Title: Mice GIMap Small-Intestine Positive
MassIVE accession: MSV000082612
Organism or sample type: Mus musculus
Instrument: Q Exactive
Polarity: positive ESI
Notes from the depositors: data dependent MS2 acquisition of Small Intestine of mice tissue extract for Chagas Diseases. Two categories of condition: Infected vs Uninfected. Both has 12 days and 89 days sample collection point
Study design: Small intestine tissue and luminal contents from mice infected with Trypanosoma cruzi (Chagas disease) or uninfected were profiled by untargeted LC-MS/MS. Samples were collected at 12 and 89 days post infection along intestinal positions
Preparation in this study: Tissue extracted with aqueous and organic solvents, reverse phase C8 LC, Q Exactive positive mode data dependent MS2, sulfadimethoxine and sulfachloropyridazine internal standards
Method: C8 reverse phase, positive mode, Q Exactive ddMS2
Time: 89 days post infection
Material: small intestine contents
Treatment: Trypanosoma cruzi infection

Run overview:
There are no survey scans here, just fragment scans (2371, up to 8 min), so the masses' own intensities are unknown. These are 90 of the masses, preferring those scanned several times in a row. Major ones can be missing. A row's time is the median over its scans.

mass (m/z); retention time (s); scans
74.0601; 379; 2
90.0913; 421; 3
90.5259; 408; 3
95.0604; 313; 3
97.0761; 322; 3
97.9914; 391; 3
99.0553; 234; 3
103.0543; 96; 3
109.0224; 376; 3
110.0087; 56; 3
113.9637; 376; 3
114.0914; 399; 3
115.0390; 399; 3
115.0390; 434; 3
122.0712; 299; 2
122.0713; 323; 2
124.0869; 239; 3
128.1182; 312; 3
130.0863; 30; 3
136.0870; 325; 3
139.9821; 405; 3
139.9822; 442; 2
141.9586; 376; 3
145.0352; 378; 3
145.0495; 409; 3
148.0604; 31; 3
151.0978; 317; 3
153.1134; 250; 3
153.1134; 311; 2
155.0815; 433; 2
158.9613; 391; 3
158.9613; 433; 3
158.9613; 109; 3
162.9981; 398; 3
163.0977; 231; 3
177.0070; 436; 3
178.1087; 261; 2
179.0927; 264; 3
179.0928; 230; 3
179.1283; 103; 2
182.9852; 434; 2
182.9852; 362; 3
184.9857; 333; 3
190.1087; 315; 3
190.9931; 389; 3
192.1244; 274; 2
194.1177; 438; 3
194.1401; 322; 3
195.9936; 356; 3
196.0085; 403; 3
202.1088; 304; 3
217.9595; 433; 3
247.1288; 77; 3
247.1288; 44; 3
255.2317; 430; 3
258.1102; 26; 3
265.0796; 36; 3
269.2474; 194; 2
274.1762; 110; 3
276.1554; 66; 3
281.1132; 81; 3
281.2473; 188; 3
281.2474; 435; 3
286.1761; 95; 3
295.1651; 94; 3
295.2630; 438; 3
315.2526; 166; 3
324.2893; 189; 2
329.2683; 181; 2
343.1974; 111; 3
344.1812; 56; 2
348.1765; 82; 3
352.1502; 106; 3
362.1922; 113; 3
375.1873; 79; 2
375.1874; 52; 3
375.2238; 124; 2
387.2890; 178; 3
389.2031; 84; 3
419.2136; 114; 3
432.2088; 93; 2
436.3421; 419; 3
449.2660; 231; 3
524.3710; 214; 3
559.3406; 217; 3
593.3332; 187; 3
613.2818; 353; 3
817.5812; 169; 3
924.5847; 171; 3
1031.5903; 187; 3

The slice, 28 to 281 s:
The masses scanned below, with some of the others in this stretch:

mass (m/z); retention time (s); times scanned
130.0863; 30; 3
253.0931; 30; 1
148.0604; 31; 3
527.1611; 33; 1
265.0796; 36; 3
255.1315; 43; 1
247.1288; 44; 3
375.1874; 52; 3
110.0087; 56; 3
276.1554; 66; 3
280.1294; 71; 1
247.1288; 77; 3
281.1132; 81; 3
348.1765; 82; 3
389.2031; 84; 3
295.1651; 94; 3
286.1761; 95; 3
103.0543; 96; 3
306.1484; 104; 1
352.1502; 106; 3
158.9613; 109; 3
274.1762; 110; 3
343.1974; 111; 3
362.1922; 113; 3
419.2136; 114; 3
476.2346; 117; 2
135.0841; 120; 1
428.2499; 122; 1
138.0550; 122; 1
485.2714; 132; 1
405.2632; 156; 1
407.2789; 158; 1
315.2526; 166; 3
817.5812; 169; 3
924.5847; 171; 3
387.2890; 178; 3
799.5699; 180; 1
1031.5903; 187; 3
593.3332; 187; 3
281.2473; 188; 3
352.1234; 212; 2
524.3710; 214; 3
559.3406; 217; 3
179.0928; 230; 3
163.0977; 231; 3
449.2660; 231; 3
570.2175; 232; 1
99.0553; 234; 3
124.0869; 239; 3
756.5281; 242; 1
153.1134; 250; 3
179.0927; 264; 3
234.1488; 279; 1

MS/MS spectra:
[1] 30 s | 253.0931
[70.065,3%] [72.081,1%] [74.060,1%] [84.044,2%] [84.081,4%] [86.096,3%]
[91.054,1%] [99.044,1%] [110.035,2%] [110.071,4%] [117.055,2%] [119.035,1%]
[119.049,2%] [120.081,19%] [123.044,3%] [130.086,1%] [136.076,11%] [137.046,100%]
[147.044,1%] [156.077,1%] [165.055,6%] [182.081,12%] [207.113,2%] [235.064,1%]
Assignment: [M+H]+ of C10H12N4O4, probably Deoxyinosine, O=c1[nH]cnc2c1ncn2C1CC(O)C(CO)O1. Estimated probability 0.75. Class: Purine nucleosides.
Candidates for C10H12N4O4 [M+H]+, with the chance of each:
  Deoxyinosine, O=c1[nH]cnc2c1ncn2C1CC(O)C(CO)O1 (75%)
  none of these (25%)
Assigned peaks:
  120.081 C8H10N+
  136.076 C8H10NO+
  137.046 C5H5N4O+
  182.081 C9H12NO3+

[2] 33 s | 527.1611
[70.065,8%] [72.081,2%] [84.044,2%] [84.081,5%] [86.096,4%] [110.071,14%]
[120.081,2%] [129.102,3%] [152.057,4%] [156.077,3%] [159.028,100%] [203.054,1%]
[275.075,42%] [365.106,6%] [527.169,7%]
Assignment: Appears at about the same time as scan 1, and together they fit one molecule, C10H12N4O4, as [M+H]+ there and [2M+Na]+ here. [2M+Na]+ of C10H12N4O4; best candidate, uncertain: Deoxyinosine, O=c1[nH]cnc2c1ncn2C1CC(O)C(CO)O1. Estimated probability 0.69. Class: Purine nucleosides. This ion alone may not settle the call.
Assigned peaks:
  70.065 C4H8N+
  84.081 C5H10N+
  110.071 C5H8N3+
  159.028 C5H4N4NaO+
  365.106 C13H18N4NaO7+

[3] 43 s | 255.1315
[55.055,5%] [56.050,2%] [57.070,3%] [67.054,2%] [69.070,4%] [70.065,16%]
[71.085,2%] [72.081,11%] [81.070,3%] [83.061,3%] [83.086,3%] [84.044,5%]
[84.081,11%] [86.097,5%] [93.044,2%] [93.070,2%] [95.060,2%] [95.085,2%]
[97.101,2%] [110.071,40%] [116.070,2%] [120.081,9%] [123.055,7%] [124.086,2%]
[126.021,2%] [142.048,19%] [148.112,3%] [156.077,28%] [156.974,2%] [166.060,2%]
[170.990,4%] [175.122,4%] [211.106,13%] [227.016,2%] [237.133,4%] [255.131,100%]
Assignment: Ion formula probably C10H20N2NaO4+. Estimated probability 0.53. Class: Carboxylic acids and derivatives.
Candidates for C10H20N2O4 [M+Na]+, with the chance of each:
  Threonylleucine, CC(C)CC(NC(=O)C(N)C(C)O)C(=O)O (7%)
  Thr-Ile, CCC(C)C(NC(=O)C(N)C(C)O)C(=O)O (3%)
  none of these (90%)
Assigned peaks:
  55.055 C4H7+
  56.050 C3H6N+
  57.070 C4H9+
  67.054 C5H7+
  69.070 C5H9+
  70.065 C4H8N+
  71.085 C5H11+
  72.081 C4H10N+
  81.070 C6H9+
  83.061 C4H7N2+
  83.086 C6H11+
  84.044 C4H6NO+
  84.081 C5H10N+
  86.097 C5H12N+
  93.044 C5H5N2+
  93.070 C7H9+
  95.060 C5H7N2+
  95.085 C7H11+
  97.101 C7H13+
  116.070 C5H10NO2+
  120.081 C8H10N+
  123.055 C6H7N2O+
  142.048 C4H9NNaO3+
  211.106 C8H16N2NaO3+
  255.131 precursor

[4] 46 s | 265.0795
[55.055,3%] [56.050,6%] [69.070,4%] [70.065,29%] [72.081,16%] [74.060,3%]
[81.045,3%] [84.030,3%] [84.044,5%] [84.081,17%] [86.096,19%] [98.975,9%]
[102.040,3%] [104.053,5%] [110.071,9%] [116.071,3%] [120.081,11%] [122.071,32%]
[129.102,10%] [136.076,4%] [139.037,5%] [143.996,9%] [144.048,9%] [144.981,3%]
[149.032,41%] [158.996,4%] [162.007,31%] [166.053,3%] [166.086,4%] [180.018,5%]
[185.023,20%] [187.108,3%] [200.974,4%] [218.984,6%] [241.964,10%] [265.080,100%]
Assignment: Tentatively Thymidine, Cc1cn(C2CC(O)C(CO)O2)c(=O)[nH]c1=O or a related isomer (C10H14N2O5, [M+Na]+). Estimated probability 0.64. Class: Pyrimidine nucleosides.
Candidates for C10H14N2O5 [M+Na]+, with the chance of each:
  Thymidine, Cc1cn(C2CC(O)C(CO)O2)c(=O)[nH]c1=O (31%)
  Cc1cn(C2OCC(O)C2CO)c(=O)nc1O (7%)
  5-Methyl-3-deoxyuridine, Cc1cn(C2OC(CO)CC2O)c(=O)[nH]c1=O (3%)
  none of these (59%)
Assigned peaks:
  55.055 C4H7+
  56.050 C3H6N+
  69.070 C5H9+
  70.065 C4H8N+
  72.081 C4H10N+
  74.060 C3H8NO+
  81.045 C4H5N2+
  84.044 C4H6NO+
  84.081 C5H10N+
  86.096 C5H12N+
  116.071 C5H10NO2+
  120.081 C8H10N+
  129.102 C6H13N2O+
  136.076 C8H10NO+
  139.037 C5H8NaO3+
  149.032 C5H6N2NaO2+
  166.086 C9H12NO2+
  265.080 precursor

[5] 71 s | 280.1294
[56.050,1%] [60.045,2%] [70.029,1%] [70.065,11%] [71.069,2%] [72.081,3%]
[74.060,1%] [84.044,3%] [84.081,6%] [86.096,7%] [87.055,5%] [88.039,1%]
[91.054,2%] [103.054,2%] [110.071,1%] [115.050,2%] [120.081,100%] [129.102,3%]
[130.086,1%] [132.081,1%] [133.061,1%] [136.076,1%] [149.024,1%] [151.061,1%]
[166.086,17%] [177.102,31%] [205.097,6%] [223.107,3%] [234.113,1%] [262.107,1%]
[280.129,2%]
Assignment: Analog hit: PheGlyGlyPhe | NC(Cc1ccccc1)C(=O)NCC(=O)NCC(=O)NC(Cc1ccccc1)C(=O)O | [M+H]+ | delta -147.0684 | -C9H9NO. Formula C13H17N3O4, [M+H]+. The formula is firmer than the structure.
Assigned peaks:
  70.029 C3H4NO+
  87.055 C3H7N2O+
  103.054 C8H7+
  115.050 C4H7N2O2+
  120.081 C8H10N+
  132.081 C9H10N+
  133.061 C4H9N2O3+
  166.086 C9H12NO2+
  177.102 C10H13N2O+
  205.097 C11H13N2O2+
  223.107 C11H15N2O3+
  280.129 precursor

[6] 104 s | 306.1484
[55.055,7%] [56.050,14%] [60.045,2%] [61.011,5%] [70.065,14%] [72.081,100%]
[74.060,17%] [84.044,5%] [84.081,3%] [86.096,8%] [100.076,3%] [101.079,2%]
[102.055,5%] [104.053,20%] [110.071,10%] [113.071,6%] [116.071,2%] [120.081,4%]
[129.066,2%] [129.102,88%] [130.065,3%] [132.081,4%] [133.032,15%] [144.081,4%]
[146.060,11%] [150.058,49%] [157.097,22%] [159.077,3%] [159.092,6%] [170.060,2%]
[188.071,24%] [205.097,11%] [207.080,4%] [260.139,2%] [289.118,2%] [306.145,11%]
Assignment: C12H24N3O4S+; most likely C12H23N3O4S as [M+H]+. No structure assigned. Estimated probability 0.87.
Candidates for C12H23N3O4S [M+H]+, with the chance of each:
  Val-Gly-Met, CSCCC(NC(=O)CNC(=O)C(N)C(C)C)C(=O)O (41%)
  none of these (59%)
Assigned peaks:
  55.055 C4H7+
  56.050 C3H6N+
  61.011 C2H5S+
  70.065 C4H8N+
  72.081 C4H10N+
  74.060 C3H8NO+
  84.044 C4H6NO+
  86.096 C5H12N+
  102.055 C4H8NO2+
  104.053 C4H10NS+
  110.071 C5H8N3+
  113.071 C5H9N2O+
  120.081 C8H10N+
  129.102 C6H13N2O+
  133.032 C5H9O2S+
  144.081 C10H10N+
  146.060 C9H8NO+
  150.058 C5H12NO2S+
  157.097 C7H13N2O2+
  159.092 C10H11N2+
  205.097 C11H13N2O2+
  306.145 precursor

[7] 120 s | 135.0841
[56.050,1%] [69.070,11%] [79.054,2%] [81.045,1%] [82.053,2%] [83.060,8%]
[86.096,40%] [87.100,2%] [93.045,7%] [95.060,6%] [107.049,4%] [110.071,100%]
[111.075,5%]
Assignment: Not annotated.

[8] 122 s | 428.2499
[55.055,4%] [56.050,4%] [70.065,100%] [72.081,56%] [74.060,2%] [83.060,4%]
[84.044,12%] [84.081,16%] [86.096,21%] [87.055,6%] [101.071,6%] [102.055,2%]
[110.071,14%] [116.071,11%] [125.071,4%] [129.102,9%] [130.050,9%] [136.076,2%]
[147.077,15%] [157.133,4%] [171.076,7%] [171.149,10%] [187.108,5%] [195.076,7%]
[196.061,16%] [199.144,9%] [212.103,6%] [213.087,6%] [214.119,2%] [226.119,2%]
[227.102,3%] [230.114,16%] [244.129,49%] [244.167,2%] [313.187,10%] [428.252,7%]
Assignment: C19H34N5O6+; most likely C19H33N5O6 as [M+H]+. No structure assigned. Estimated probability 0.76.
Candidates for C19H33N5O6 [M+H]+, with the chance of each:
  CC(C)C(N)C(=O)N1CCCC1C(=O)NCC(=O)NC(C(=O)NCC(=O)O)C(C)C (7%)
  CCC(C)C(N)C(=O)NC(C)C(=O)N1CCCC1C(=O)NC(CCC(N)=O)C(=O)O (in silico) (4%)
  none of these (89%)
Assigned peaks:
  55.055 C4H7+
  70.065 C4H8N+
  72.081 C4H10N+
  84.044 C4H6NO+
  84.081 C5H10N+
  86.096 C5H12N+
  87.055 C3H7N2O+
  101.071 C4H9N2O+
  110.071 C5H8N3+
  116.071 C5H10NO2+
  125.071 C6H9N2O+
  129.102 C6H13N2O+
  130.050 C5H8NO3+
  147.077 C5H11N2O3+
  157.133 C8H17N2O+
  171.076 C7H11N2O3+
  171.149 C9H19N2O+
  187.108 C8H15N2O3+
  195.076 C9H11N2O3+
  196.061 C9H10NO4+
  199.144 C10H19N2O2+
  212.103 C9H14N3O3+
  213.087 C9H13N2O4+
  230.114 C9H16N3O4+
  244.129 C10H18N3O4+
  313.187 C14H25N4O4+
  428.252 precursor

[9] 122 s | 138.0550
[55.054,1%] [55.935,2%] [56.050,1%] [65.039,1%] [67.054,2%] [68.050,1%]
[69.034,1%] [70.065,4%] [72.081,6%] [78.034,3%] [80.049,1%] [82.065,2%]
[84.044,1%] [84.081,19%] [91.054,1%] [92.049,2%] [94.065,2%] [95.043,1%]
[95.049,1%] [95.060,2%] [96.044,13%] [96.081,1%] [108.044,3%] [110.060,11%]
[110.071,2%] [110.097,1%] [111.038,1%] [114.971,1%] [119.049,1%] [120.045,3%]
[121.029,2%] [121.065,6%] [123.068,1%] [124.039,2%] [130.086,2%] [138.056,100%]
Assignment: Composition C7H8NO2+; not identified further. Estimated probability 0.98.
Assigned peaks:
  55.054 C4H7+
  56.050 C3H6N+
  65.039 C5H5+
  67.054 C5H7+
  68.050 C4H6N+
  69.034 C4H5O+
  78.034 C5H4N+
  80.049 C5H6N+
  82.065 C5H8N+
  84.044 C4H6NO+
  92.049 C6H6N+
  94.065 C6H8N+
  95.049 C6H7O+
  96.044 C5H6NO+
  108.044 C6H6NO+
  110.060 C6H8NO+
  121.029 C7H5O2+
  124.039 C6H6NO2+
  138.056 precursor

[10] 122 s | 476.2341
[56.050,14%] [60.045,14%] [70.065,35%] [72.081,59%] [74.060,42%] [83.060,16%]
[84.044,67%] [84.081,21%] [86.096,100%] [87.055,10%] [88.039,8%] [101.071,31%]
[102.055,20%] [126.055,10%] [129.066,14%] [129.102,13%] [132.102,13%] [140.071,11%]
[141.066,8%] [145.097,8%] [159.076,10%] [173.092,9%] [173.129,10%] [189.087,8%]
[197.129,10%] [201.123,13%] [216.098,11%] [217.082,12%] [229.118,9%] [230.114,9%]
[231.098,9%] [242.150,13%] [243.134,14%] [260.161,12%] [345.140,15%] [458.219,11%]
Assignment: C19H34N5O9+; most likely C19H33N5O9 as [M+H]+. No structure assigned. Estimated probability 0.89.
Assigned peaks:
  56.050 C3H6N+
  60.045 C2H6NO+
  70.065 C4H8N+
  72.081 C4H10N+
  74.060 C3H8NO+
  83.060 C4H7N2+
  84.044 C4H6NO+
  84.081 C5H10N+
  86.096 C5H12N+
  87.055 C3H7N2O+
  88.039 C3H6NO2+
  101.071 C4H9N2O+
  102.055 C4H8NO2+
  126.055 C6H8NO2+
  129.066 C5H9N2O2+
  129.102 C6H13N2O+
  132.102 C6H14NO2+
  140.071 C7H10NO2+
  141.066 C6H9N2O2+
  145.097 C6H13N2O2+
  159.076 C6H11N2O3+
  173.092 C7H13N2O3+
  173.129 C8H17N2O2+
  189.087 C7H13N2O4+
  197.129 C10H17N2O2+
  201.123 C9H17N2O3+
  216.098 C8H14N3O4+
  217.082 C8H13N2O5+
  229.118 C10H17N2O4+
  230.114 C9H16N3O4+
  231.098 C9H15N2O5+
  242.150 C11H20N3O3+
  243.134 C11H19N2O4+
  260.161 C11H22N3O4+
  345.140 C13H21N4O7+

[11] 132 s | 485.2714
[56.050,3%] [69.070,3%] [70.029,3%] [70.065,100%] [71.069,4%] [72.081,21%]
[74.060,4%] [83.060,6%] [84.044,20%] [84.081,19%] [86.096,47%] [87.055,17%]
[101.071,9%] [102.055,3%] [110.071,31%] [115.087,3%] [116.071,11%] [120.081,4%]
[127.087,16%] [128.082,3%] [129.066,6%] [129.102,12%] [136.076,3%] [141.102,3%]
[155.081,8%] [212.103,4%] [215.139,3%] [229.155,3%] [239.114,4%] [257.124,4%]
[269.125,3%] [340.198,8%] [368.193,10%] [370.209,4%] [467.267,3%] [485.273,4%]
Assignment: C21H37N6O7+; most likely C21H36N6O7 as [M+H]+. No structure assigned. Estimated probability 0.82.
Assigned peaks:
  70.065 C4H8N+
  72.081 C4H10N+
  83.060 C4H7N2+
  84.044 C4H6NO+
  84.081 C5H10N+
  86.096 C5H12N+
  87.055 C3H7N2O+
  101.071 C4H9N2O+
  110.071 C5H8N3+
  116.071 C5H10NO2+
  127.087 C6H11N2O+
  129.066 C5H9N2O2+
  129.102 C6H13N2O+
  155.081 C7H11N2O2+
  212.103 C9H14N3O3+
  257.124 C10H17N4O4+
  340.198 C15H26N5O4+
  368.193 C16H26N5O5+
  370.209 C16H28N5O5+
  485.273 precursor

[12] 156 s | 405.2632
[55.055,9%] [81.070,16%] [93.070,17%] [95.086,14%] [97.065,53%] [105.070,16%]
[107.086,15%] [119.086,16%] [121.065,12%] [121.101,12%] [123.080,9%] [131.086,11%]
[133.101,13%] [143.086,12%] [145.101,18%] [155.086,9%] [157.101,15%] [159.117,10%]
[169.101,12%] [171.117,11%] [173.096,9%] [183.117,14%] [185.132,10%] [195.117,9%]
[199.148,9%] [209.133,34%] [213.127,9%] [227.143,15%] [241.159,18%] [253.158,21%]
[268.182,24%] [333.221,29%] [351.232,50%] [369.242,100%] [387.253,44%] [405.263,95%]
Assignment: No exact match. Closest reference: cholic acid, CC(CCC(=O)O)C1CCC2C3C(O)CC4CC(O)CCC4(C)C3CC(O)C12C ([M+H-H2O]+ 391.2843), shifted by +13.9793 (+O -H2). That gives C24H37O5+. The link is tentative.
Assigned peaks:
  55.055 C4H7+
  81.070 C6H9+
  93.070 C7H9+
  95.086 C7H11+
  97.065 C6H9O+
  105.070 C8H9+
  107.086 C8H11+
  119.086 C9H11+
  121.065 C8H9O+
  121.101 C9H13+
  123.080 C8H11O+
  131.086 C10H11+
  133.101 C10H13+
  143.086 C11H11+
  145.101 C11H13+
  157.101 C12H13+
  159.117 C12H15+
  171.117 C13H15+
  173.096 C12H13O+
  183.117 C14H15+
  185.132 C14H17+
  199.148 C15H19+
  213.127 C15H17O+
  227.143 C16H19O+
  241.159 C17H21O+
  351.232 C24H31O2+
  369.242 C24H33O3+
  387.253 C24H35O4+
  405.263 precursor

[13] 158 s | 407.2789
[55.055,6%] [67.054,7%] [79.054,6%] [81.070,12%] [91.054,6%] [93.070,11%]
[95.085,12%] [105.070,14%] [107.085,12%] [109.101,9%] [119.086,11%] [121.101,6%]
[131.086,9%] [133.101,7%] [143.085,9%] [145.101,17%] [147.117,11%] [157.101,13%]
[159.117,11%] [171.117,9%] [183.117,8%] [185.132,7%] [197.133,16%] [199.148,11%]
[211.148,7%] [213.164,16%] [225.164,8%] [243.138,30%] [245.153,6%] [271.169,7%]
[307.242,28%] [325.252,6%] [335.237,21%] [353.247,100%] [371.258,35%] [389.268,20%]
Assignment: Level 2: 3-alpha-7-beta-12-keto | C24H38O5 | [M+H]+ | CC(CCC(=O)O)C1CCC2C3C(O)CC4CC(O)CCC4(C)C3CC(=O)C12C. (Lipids and lipid-like molecules > Steroids and steroid derivatives).
Assigned peaks:
  81.070 C6H9+
  91.054 C7H7+
  93.070 C7H9+
  95.085 C7H11+
  105.070 C8H9+
  107.085 C8H11+
  109.101 C8H13+
  119.086 C9H11+
  121.101 C9H13+
  131.086 C10H11+
  133.101 C10H13+
  143.085 C11H11+
  145.101 C11H13+
  147.117 C11H15+
  157.101 C12H13+
  159.117 C12H15+
  171.117 C13H15+
  183.117 C14H15+
  185.132 C14H17+
  197.133 C15H17+
  199.148 C15H19+
  211.148 C16H19+
  213.164 C16H21+
  245.153 C16H21O2+
  307.242 C23H31+
  325.252 C23H33O+
  335.237 C24H31O+
  353.247 C24H33O2+
  371.258 C24H35O3+
  389.268 C24H37O4+

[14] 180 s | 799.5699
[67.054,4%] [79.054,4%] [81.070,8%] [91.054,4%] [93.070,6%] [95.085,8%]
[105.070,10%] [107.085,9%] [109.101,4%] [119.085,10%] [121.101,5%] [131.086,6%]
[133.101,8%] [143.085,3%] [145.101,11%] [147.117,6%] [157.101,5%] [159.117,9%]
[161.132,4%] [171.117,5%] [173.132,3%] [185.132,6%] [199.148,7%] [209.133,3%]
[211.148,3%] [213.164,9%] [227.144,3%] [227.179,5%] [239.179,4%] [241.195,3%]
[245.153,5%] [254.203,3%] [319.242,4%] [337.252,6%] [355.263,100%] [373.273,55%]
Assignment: Low-mass fragments fit 159.117 C12H15+, 157.101 C12H13+, 147.117 C11H15+, 145.101 C11H13+, 133.101 C10H13+, 131.086 C10H11+, 119.085 C9H11+, 107.085 C8H11+, 105.070 C8H9+, 95.085 C7H11+, 93.070 C7H9+, 81.070 C6H9+.

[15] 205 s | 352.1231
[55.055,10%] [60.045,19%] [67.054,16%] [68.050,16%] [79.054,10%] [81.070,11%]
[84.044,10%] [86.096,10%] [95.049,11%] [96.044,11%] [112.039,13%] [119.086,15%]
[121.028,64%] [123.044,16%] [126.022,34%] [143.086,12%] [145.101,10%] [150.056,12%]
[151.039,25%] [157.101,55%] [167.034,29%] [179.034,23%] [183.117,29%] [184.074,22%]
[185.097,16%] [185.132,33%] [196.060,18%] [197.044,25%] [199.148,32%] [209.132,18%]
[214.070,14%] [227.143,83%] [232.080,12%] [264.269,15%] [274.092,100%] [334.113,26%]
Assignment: C13H22NO10+; most likely C13H21NO10 as [M+H]+. No structure assigned. Estimated probability 0.95.
Candidates for C13H21NO10 [M+H]+, with the chance of each:
  N-Acetyl-9-O-acetylneuraminic acid, CC(=O)NC1C(O)CC(O)(C(=O)O)OC1C(O)C(O)COC(C)=O (15%)
  CC(=O)NC1C(OC(C)=O)CC(O)(C(=O)O)OC1C(O)C(O)CO (6%)
  7-O-Acetyl-N-acetylneuraminic acid, CC(=O)NC1C(O)CC(O)(C(=O)O)OC1C(OC(C)=O)C(O)CO (6%)
  CC(=O)NC1C(O)CC(OC(C)=O)(C(=O)O)OC1C(O)C(O)CO (4%)
  CC(=O)NC1C(O)CC(OCC=O)(C(=O)O)OC1C(O)C(O)CO (3%)
  none of these (66%)
Assigned peaks:
  55.055 C4H7+
  60.045 C2H6NO+
  67.054 C5H7+
  68.050 C4H6N+
  79.054 C6H7+
  81.070 C6H9+
  84.044 C4H6NO+
  86.096 C5H12N+
  95.049 C6H7O+
  96.044 C5H6NO+
  112.039 C5H6NO2+
  119.086 C9H11+
  121.028 C7H5O2+
  123.044 C7H7O2+
  143.086 C11H11+
  145.101 C11H13+
  150.056 C8H8NO2+
  151.039 C8H7O3+
  157.101 C12H13+
  167.034 C8H7O4+
  179.034 C9H7O4+
  214.070 C9H12NO5+
  274.092 C11H16NO7+
  334.113 C13H20NO9+

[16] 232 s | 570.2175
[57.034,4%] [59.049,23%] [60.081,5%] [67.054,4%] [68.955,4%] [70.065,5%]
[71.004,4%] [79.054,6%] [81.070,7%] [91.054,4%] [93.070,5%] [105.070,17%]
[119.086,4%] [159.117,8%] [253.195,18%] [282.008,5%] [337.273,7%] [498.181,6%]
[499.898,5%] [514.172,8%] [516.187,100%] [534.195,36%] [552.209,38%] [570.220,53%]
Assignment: Precursor loses 3 H2O to 516.187. Low-mass fragments fit 159.117 C12H15+, 105.070 C8H9+, 81.070 C6H9+, 79.054 C6H7+, 70.065 C4H8N+, 59.049 C3H7O+.

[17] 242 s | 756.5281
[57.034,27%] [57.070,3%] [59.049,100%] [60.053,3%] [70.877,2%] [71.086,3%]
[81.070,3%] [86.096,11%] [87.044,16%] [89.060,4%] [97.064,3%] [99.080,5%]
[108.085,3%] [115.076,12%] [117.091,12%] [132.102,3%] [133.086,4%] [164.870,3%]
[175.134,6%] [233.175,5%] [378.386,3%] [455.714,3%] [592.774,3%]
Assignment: Low-mass fragments fit 117.091 C6H13O2+, 115.076 C6H11O2+, 87.044 C4H7O2+, 86.096 C5H12N+, 59.049 C3H7O+, 57.034 C3H5O+.

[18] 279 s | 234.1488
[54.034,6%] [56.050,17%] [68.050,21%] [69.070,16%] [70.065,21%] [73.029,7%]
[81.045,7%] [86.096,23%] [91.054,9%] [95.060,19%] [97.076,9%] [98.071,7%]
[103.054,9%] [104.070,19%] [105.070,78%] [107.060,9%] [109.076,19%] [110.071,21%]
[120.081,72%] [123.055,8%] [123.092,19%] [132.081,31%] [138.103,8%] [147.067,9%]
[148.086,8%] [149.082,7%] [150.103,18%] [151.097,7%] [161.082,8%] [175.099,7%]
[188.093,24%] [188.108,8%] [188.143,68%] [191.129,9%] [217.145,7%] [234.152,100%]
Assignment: Formula candidates: C14H20NO2+, score 0.74. Top candidate: [M+H]+ of C14H19NO2. Under C14H20NO2+: fragments: 188.143 C13H18N+, 188.108 C12H14NO+, 132.081 C9H10N+, 120.081 C8H10N+, 105.070 C8H9+, 104.070 C4H10NO2+, 103.054 C8H7+, 91.054 C7H7+, 86.096 C5H12N+, 73.029 C3H5O2+, 70.065 C4H8N+, 69.070 C5H9+, 68.050 C4H6N+, 56.050 C3H6N+, 54.034 C3H4N+. Precursor loses CH2O2 to 188.143, C2H6O to 188.108.

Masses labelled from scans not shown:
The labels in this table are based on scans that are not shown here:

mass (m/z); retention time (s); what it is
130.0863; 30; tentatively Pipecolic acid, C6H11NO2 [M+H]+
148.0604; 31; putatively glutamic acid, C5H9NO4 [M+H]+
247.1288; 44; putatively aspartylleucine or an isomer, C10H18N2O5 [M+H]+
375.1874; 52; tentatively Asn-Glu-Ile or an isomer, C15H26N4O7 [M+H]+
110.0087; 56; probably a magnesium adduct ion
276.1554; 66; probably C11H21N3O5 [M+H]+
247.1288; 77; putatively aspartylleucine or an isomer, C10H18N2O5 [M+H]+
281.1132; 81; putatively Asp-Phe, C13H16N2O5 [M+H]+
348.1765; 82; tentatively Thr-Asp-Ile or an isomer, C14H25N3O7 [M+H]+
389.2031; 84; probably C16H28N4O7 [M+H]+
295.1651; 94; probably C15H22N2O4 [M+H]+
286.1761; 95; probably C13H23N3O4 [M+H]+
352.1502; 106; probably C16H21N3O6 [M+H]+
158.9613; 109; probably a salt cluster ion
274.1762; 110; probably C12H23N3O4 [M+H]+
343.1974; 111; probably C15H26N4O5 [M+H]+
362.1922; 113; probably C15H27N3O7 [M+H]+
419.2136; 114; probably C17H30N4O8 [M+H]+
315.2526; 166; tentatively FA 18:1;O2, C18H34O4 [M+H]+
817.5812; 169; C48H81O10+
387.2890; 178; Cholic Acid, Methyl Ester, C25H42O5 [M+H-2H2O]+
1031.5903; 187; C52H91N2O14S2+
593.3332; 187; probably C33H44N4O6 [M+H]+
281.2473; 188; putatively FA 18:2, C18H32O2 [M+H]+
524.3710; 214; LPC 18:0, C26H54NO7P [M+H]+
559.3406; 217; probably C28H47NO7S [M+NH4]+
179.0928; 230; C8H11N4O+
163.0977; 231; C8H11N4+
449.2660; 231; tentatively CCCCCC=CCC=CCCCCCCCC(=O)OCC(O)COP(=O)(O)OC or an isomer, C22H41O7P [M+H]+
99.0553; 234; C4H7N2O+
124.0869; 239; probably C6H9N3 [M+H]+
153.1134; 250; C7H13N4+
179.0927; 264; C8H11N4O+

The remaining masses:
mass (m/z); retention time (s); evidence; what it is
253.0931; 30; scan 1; likely Deoxyinosine, C10H12N4O4 [M+H]+
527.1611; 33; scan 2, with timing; probably [2M+Na]+ of the molecule that gives 253.0931 (likely Deoxyinosine)
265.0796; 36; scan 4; tentatively Thymidine or an isomer, C10H14N2O5 [M+Na]+
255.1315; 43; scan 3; tentatively C10H20N2NaO4+
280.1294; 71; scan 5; probably C13H17N3O4 [M+H]+
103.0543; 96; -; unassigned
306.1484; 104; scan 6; probably C12H23N3O4S [M+H]+
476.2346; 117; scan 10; probably C19H33N5O9 [M+H]+
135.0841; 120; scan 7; unassigned
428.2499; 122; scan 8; probably C19H33N5O6 [M+H]+
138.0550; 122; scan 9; C7H8NO2+
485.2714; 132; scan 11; probably C21H36N6O7 [M+H]+
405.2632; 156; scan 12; C24H37O5+
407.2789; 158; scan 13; putatively 3-alpha-7-beta-12-keto, C24H38O5 [M+H]+
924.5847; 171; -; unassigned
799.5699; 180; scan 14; unassigned
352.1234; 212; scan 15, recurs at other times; probably C13H21NO10 [M+H]+ (perhaps background, or a peak's tail)
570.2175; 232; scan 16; unassigned
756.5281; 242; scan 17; unassigned
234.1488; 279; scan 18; unassigned

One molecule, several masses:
- At 30 s, 2 masses probably come from one molecule, likely Deoxyinosine (C10H12N4O4): 253.0931 [M+H]+ and 527.1611 [2M+Na]+.